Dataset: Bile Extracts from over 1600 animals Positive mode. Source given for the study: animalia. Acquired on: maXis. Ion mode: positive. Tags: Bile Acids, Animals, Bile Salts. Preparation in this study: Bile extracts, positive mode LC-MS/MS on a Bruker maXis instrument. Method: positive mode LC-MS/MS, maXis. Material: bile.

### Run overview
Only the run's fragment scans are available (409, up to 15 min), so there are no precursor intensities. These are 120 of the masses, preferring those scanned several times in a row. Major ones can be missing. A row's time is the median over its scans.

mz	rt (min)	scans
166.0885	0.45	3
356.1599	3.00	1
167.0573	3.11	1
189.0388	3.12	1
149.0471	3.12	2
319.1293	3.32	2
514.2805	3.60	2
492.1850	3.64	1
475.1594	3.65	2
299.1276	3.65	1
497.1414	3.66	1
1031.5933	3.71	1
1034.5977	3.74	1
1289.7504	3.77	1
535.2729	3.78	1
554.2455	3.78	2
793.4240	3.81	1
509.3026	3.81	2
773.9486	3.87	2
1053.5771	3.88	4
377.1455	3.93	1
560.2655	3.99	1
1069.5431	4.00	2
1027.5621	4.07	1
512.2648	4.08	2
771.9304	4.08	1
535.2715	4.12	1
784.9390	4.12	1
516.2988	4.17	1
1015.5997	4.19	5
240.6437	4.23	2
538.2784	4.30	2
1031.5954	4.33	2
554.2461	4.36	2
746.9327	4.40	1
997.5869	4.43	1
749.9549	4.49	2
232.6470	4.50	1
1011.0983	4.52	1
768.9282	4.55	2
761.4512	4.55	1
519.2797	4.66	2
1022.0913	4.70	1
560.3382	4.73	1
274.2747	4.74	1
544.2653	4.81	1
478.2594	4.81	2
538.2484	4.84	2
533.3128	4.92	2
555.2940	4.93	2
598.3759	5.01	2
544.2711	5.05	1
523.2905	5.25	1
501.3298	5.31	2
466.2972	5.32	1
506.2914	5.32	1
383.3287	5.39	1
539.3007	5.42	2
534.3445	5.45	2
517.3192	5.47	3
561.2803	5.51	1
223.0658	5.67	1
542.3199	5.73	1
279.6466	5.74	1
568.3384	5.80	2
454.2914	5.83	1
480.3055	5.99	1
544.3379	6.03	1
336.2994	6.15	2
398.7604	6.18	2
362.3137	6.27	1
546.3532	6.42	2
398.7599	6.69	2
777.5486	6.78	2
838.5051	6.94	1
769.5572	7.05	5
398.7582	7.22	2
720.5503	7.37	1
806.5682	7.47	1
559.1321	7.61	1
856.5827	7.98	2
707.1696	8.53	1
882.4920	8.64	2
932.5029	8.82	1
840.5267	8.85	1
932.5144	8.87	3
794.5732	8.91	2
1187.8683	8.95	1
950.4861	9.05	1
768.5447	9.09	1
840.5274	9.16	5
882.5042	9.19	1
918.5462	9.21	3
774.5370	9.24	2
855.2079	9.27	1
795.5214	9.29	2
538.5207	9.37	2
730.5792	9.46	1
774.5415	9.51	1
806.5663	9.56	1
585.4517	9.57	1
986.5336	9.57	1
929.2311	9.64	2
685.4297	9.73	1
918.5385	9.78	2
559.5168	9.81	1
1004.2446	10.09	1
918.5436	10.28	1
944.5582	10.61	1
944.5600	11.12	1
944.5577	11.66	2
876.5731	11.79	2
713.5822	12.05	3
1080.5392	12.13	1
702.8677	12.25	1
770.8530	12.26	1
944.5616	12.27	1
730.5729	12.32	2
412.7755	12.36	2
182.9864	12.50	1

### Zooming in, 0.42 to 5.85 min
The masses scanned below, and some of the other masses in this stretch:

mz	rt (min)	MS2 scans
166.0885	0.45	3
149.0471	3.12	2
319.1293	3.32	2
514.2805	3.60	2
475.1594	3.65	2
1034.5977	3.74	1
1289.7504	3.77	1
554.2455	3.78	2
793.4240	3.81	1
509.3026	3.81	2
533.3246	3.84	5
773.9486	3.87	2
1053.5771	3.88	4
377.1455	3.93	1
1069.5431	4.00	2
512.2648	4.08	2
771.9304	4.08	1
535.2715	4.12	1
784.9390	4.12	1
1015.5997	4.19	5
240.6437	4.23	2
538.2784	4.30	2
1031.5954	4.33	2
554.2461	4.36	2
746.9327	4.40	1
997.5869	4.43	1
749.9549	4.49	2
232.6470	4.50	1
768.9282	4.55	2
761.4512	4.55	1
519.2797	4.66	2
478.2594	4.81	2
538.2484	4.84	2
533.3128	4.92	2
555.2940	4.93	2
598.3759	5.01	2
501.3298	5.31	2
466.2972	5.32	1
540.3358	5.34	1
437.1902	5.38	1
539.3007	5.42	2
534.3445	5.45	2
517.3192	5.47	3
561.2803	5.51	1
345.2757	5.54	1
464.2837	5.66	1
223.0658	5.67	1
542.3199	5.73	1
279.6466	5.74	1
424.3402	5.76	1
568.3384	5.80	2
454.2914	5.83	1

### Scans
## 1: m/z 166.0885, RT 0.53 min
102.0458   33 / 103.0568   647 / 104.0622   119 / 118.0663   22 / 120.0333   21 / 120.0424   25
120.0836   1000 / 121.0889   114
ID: Neutral losses: CH2O2 to 120.0836. Candidate ion formulas, none certain: C6H16NO2S+ 0.58. Top candidate: [M+H]+ of C6H15NO2S. Under C6H16NO2S+: assigned product ions: 120.0836 C5H14NS+, 103.0568 C5H11S+. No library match.

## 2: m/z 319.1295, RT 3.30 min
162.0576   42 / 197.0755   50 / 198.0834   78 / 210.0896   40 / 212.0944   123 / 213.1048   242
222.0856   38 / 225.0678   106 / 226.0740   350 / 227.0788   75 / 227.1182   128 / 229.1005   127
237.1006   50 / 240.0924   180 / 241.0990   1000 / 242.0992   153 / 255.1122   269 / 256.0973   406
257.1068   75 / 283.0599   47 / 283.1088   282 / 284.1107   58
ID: Tentative composition C16H19N2O5+. Another ion of the same compound would help confirm this.

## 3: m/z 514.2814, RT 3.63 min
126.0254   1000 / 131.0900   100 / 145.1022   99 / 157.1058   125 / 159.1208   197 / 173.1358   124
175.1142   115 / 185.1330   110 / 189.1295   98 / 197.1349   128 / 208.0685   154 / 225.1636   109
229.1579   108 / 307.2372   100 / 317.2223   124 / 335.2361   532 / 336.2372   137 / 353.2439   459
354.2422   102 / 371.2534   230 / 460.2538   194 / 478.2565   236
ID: C26H44NO7S+; most likely C26H43NO7S as [M+H]+. No structure assigned. Class: Steroids and steroid derivatives.
Peak formulas, by exact mass:
- 131.0900 C7H15S+
- 145.1022 C11H13+
- 159.1208 C9H19S+
- 173.1358 C10H21S+
- 175.1142 C9H19OS+
- 185.1330 C14H17+
- 189.1295 C10H21OS+
- 197.1349 C12H21S+
- 225.1636 C17H21+
- 229.1579 C16H21O+
- 335.2361 C24H31O+
- 353.2439 C24H33O2+
- 354.2422 C23H32NO2+
- 460.2538 C26H38NO4S+ (3 H2O lost)
Possible structures for C26H43NO7S [M+H]+ (probability):
- 0.12 CC(CCC(=O)NCCS(=O)(=O)O)C1CCC2C3C(=O)C(O)C4CC(O)CCC4(C)C3CCC12C (in silico)
- 0.05 7-oxo-taurodeoxycholate, CC(CCC(=O)NCCS(=O)(=O)O)C1CCC2C3C(=O)CC4CC(O)CCC4(C)C3CC(O)C12C
- 0.83 not listed

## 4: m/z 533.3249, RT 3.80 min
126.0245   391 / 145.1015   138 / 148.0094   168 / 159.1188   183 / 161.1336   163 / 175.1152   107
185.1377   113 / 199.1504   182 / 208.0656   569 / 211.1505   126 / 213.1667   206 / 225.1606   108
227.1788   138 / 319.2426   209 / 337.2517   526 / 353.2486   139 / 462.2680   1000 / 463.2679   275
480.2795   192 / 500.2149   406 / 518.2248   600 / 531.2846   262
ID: C26H49N2O7S+; most likely C26H45NO7S as [M+NH4]+. No structure assigned. Class: Steroids and steroid derivatives.
Peak formulas, by exact mass:
- 145.1015 C11H13+
- 159.1188 C9H19S+
- 161.1336 C12H17+
- 175.1152 C9H19OS+
- 199.1504 C12H23S+
- 211.1505 C13H23S+
- 213.1667 C13H25S+
- 225.1606 C12H21N2O2+
- 227.1788 C17H23+
- 462.2680 C26H40NO4S+
- 463.2679 C23H43O7S+ (C3H6N2 lost)
- 480.2795 C26H42NO5S+ (2 H2O + NH3 lost)
Possible structures for C26H45NO7S [M+NH4]+ (probability):
- 0.08 CC(CCC(=O)NCCS(=O)(=O)O)C1CCC2C3(O)CCC4CC(O)CCC4(C)C3CC(O)C12C
- 0.06 Taurocholic acid, CC(CCC(=O)NCCS(=O)(=O)O)C1CCC2C3C(O)CC4CC(O)CCC4(C)C3CC(O)C12C
- 0.04 CC(CCC(=O)NCCS(=O)(=O)O)C1C(O)CC2C3C(O)CC4CC(O)CCC4(C)C3CCC21C
- 0.04 CC(CCC(=O)NCCS(=O)(=O)O)C1CCC2(O)C3C(O)CC4CC(O)CCC4(C)C3CCC12C
- 0.03 CC(CCC(=O)NCCS(=O)(=O)O)C1CCC2C3C(O)CC4CC(O)CCC4(C)C3C(O)CC12C
- 0.75 not listed

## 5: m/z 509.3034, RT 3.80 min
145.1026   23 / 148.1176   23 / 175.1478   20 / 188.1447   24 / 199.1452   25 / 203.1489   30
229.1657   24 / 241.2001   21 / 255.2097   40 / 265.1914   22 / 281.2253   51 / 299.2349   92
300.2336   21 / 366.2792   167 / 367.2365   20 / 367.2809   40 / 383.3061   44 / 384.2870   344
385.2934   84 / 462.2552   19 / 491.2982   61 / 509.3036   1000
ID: Tentative composition C27H45N2O5S+.
Peak formulas, by exact mass:
- 175.1478 C13H19+
- 188.1447 C13H18N+
- 199.1452 C10H19N2O2+
- 241.2001 C15H29S+
- 255.2097 C19H27+
- 265.1914 C15H25N2O2+
- 281.2253 C21H29+
- 384.2870 C25H38NO2+
- 509.3036 precursor

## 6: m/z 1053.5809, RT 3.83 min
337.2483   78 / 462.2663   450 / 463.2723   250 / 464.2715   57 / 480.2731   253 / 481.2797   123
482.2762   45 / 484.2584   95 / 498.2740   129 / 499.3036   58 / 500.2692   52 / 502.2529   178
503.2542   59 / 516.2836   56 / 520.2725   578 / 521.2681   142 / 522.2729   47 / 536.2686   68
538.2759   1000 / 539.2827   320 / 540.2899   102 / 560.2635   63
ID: Appears at about the same time as scan 4, and together they fit one molecule, C26H45NO7S, as [M+NH4]+ there and [2M+Na]+ here. That would make the ion C52H90N2NaO14S2+.

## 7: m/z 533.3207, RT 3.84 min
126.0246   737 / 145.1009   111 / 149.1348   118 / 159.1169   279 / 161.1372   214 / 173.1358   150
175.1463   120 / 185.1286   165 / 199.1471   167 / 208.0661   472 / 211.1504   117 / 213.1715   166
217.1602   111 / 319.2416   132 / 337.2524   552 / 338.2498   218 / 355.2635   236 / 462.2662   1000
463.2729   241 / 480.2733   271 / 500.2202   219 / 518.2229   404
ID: [M+NH4]+ of C26H45NO7S; a weak lead is Taurocholic acid, CC(CCC(=O)NCCS(=O)(=O)O)C1CCC2C3C(O)CC4CC(O)CCC4(C)C3CC(O)C12C or something close to it. Class: Steroids and steroid derivatives.
Peak formulas, by exact mass:
- 145.1009 C11H13+
- 159.1169 C12H15+
- 173.1358 C10H21S+
- 175.1463 C13H19+
- 185.1286 C9H17N2O2+
- 199.1471 C15H19+
- 211.1504 C13H23S+
- 462.2662 C26H40NO4S+
- 463.2729 C23H43O7S+ (C3H6N2 lost)
- 480.2733 C26H42NO5S+ (2 H2O + NH3 lost)

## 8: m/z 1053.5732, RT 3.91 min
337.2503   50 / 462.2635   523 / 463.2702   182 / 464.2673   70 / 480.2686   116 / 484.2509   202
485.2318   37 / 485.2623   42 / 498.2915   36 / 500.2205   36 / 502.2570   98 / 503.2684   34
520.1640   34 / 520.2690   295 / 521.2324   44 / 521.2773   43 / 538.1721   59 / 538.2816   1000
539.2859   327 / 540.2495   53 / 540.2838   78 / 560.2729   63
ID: Comes out with scan 7, and together they fit one molecule, C26H45NO7S, as [M+NH4]+ there and [2M+Na]+ here. That would make the ion C52H90N2NaO14S2+.

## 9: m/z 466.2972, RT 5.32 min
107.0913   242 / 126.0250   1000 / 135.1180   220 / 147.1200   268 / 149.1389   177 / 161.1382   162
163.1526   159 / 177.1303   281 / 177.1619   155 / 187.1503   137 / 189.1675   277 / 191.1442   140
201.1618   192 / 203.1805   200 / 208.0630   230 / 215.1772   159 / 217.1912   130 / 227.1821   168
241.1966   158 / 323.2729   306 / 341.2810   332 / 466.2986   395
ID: Composition C26H44NO4S+; not identified further.
Peak formulas, by exact mass:
- 135.1180 C10H15+
- 147.1200 C8H19S+
- 177.1303 C9H21OS+
- 187.1503 C11H23S+
- 189.1675 C11H25S+
- 191.1442 C13H19O+
- 201.1618 C15H21+
- 203.1805 C15H23+
- 208.0630 C7H14NO4S+
- 215.1772 C16H23+
- 227.1821 C14H27S+
- 323.2729 C24H35+
- 341.2810 C24H37O+
- 466.2986 precursor

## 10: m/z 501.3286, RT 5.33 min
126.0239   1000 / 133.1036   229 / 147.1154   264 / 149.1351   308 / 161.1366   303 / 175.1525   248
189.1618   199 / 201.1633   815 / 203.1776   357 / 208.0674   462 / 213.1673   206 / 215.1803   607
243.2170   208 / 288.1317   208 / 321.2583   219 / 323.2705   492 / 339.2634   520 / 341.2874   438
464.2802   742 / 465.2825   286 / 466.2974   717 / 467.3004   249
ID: No formula scored well. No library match.

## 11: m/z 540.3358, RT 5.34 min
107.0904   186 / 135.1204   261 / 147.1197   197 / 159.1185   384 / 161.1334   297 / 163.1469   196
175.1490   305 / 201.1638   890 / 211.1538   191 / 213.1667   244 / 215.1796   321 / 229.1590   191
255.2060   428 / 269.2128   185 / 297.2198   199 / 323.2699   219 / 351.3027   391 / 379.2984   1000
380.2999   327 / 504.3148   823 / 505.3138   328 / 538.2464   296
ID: Tentative composition C29H50NO6S+.
Peak formulas, by exact mass:
- 147.1197 C8H19S+
- 161.1334 C12H17+
- 163.1469 C12H19+
- 175.1490 C13H19+
- 201.1638 C15H21+
- 213.1667 C13H25S+
- 215.1796 C16H23+
- 229.1590 C16H21O+
- 297.2198 C21H29O+
- 351.3027 C26H39+
- 379.2984 C27H39O+
- 504.3148 C29H46NO4S+ (2 H2O lost)

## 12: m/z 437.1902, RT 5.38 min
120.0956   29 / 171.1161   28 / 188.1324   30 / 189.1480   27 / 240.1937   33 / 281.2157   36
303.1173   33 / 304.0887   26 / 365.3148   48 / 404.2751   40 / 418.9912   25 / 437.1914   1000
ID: Tentative composition C24H30NaO6+. Another ion of the same compound would help confirm this.

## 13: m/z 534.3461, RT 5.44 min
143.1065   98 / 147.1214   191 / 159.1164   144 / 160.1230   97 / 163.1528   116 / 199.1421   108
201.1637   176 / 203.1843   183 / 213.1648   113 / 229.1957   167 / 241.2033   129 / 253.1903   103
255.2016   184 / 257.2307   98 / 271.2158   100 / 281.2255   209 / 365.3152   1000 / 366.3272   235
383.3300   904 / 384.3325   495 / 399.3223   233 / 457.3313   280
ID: Composition C27H52NO7S+; not identified further. A better scan would help confirm this.

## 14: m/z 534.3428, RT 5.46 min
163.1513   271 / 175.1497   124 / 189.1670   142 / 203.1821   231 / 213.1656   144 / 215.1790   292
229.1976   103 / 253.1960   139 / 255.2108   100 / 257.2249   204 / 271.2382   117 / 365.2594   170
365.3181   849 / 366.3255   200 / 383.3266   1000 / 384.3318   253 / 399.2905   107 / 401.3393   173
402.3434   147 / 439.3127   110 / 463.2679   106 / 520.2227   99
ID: Composition C27H52NO7S+; not identified further. A better scan would help confirm this.

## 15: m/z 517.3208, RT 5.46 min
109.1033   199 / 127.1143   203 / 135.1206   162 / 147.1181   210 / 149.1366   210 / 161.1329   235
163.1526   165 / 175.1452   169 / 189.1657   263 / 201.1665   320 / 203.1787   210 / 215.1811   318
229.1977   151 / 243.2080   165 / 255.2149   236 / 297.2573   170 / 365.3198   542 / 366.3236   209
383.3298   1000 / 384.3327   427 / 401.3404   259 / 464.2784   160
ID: Composition C27H49O7S+; not identified further. A better scan would help confirm this. Much of the strong signal is not assigned to this ion.

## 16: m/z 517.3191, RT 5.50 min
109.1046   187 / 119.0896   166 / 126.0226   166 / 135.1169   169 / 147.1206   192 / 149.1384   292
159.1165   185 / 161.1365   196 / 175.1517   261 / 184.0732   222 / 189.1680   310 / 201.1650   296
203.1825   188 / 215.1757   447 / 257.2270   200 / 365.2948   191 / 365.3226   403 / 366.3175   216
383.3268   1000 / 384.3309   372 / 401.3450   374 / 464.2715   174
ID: C27H49O7S+; most likely C27H48O7S as [M+H]+. No structure assigned.
Peak formulas, by exact mass:
- 119.0896 C6H15S+
- 135.1169 C10H15+
- 147.1206 C8H19S+
- 159.1165 C12H15+
- 161.1365 C9H21S+
- 175.1517 C10H23S+
- 189.1680 C11H25S+
- 201.1650 C15H21+
- 203.1825 C12H27S+
- 257.2270 C19H29+
- 365.3226 C24H45S+
- 401.3450 C24H49O2S+

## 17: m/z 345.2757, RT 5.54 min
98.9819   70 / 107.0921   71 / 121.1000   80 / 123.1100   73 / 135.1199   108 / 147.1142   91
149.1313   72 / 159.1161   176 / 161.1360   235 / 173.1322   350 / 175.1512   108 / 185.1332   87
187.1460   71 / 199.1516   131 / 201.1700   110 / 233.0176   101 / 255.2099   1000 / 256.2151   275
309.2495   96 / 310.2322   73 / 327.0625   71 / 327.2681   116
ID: Composition C23H37O2+; not identified further. A better scan would help confirm this.
Peak formulas, by exact mass:
- 121.1000 C9H13+
- 149.1313 C11H17+
- 159.1161 C12H15+
- 173.1322 C13H17+
- 185.1332 C14H17+
- 255.2099 C19H27+ (C4H10O2 lost)
- 327.2681 C23H35O+ (H2O lost)

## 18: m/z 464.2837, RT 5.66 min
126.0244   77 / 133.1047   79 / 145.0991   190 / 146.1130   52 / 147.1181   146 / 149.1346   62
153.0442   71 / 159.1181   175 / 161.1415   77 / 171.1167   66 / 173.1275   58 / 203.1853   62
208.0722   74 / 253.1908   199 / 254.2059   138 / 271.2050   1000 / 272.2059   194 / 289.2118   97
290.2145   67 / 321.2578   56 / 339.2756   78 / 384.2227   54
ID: Tentative composition C26H42NO4S+.
Peak formulas, by exact mass:
- 133.1047 C7H17S+
- 171.1167 C13H15+
- 271.2050 C19H27O+
- 290.2145 C15H32NO2S+
- 384.2227 C20H34NO4S+ (C6H8 lost)

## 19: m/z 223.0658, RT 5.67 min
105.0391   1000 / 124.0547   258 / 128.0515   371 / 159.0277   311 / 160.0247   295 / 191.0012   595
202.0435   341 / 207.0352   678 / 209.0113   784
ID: Tentative composition C15H12P+. May be an in-source fragment. Much of the strong signal is not assigned to this ion.

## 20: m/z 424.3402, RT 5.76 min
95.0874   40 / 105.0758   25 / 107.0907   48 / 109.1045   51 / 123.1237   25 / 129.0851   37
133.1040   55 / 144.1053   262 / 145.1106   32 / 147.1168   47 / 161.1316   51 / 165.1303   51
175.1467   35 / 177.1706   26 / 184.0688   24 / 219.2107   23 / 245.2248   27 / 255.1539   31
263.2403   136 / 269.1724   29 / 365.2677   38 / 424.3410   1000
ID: Composition C25H46NO4+; not identified further. A better scan would help confirm this.

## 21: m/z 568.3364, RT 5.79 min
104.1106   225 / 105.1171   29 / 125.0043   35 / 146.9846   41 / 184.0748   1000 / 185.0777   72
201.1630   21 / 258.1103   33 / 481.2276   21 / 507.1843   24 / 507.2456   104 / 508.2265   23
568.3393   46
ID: A weak lead: LPC 22:6, C30H50NO7P, [M+H]+. A better scan would help confirm this.
Peak formulas, by exact mass:
- 146.9846 C4H4O4P+
- 184.0748 C12H10NO+
- 568.3393 precursor

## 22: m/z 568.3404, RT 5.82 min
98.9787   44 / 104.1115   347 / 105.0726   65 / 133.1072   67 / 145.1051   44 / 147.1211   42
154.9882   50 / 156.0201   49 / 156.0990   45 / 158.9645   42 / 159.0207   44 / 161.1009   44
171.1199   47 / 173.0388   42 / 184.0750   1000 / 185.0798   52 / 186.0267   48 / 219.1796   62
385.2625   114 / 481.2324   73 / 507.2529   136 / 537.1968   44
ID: Tentative composition C30H51NO7P+.
Peak formulas, by exact mass:
- 154.9882 C6H4O3P+
- 159.0207 C6H8O3P+
- 184.0750 C12H10NO+
- 481.2324 C25H38O7P+ (C5H13N lost)

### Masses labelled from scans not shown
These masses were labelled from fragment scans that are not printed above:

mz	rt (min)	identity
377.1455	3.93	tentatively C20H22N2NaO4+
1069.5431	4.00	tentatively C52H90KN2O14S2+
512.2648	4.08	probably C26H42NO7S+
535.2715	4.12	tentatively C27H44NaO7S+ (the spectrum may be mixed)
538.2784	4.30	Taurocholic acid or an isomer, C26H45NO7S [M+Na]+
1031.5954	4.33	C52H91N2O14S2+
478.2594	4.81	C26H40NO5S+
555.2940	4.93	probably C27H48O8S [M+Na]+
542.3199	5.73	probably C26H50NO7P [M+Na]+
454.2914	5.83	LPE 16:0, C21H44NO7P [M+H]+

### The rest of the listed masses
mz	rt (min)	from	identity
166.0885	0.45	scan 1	unassigned
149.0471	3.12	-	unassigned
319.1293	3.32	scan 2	tentatively C16H19N2O5+
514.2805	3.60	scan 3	probably C26H43NO7S [M+H]+
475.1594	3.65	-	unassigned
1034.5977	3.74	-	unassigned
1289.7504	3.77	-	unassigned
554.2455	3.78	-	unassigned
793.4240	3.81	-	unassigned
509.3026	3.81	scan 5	tentatively C27H45N2O5S+
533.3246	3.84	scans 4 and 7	tentatively Taurocholic acid or an isomer, C26H45NO7S [M+NH4]+
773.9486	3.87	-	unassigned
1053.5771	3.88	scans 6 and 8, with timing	probably [2M+Na]+ of the molecule that gives 533.3246 (tentatively Taurocholic acid or an isomer)
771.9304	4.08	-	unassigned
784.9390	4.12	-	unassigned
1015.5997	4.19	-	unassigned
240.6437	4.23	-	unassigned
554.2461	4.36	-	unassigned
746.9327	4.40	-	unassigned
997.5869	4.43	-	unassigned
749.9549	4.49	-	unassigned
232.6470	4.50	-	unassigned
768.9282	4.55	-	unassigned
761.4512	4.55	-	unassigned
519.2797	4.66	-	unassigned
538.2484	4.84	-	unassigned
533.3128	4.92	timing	probably [M+H]+ of the molecule that gives 555.2940 (C27H48O8S)
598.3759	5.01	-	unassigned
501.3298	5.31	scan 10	unassigned
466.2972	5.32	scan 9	C26H44NO4S+
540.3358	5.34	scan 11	tentatively C29H50NO6S+
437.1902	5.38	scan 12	tentatively C24H30NaO6+
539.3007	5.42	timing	probably [M+Na]+ of the molecule that gives 517.3192 (C27H48O7S)
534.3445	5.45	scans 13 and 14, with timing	probably [M+NH4]+ of the molecule that gives 517.3192 (C27H48O7S)
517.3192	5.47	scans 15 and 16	probably C27H48O7S [M+H]+
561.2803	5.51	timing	probably [M+2Na-H]+ of the molecule that gives 517.3192 (C27H48O7S)
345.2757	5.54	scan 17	probably C23H37O2+
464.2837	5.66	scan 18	tentatively C26H42NO4S+
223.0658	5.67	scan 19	tentatively C15H12P+ (the spectrum may be mixed)
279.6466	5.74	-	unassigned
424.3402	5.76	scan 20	probably C25H46NO4+
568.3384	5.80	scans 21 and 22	tentatively LPC 22:6, C30H50NO7P [M+H]+

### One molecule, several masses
- At 3.84 min, 2 masses probably come from one molecule, tentatively Taurocholic acid or an isomer (C26H45NO7S): 533.3246 [M+NH4]+ and 1053.5771 [2M+Na]+.
- At 4.93 min, 2 masses probably come from one molecule, C27H48O8S: 555.2940 [M+Na]+ and 533.3128 [M+H]+.
- At 5.47 min, 4 masses probably come from one molecule, C27H48O7S: 517.3192 [M+H]+, 539.3007 [M+Na]+, 534.3445 [M+NH4]+ and 561.2803 [M+2Na-H]+.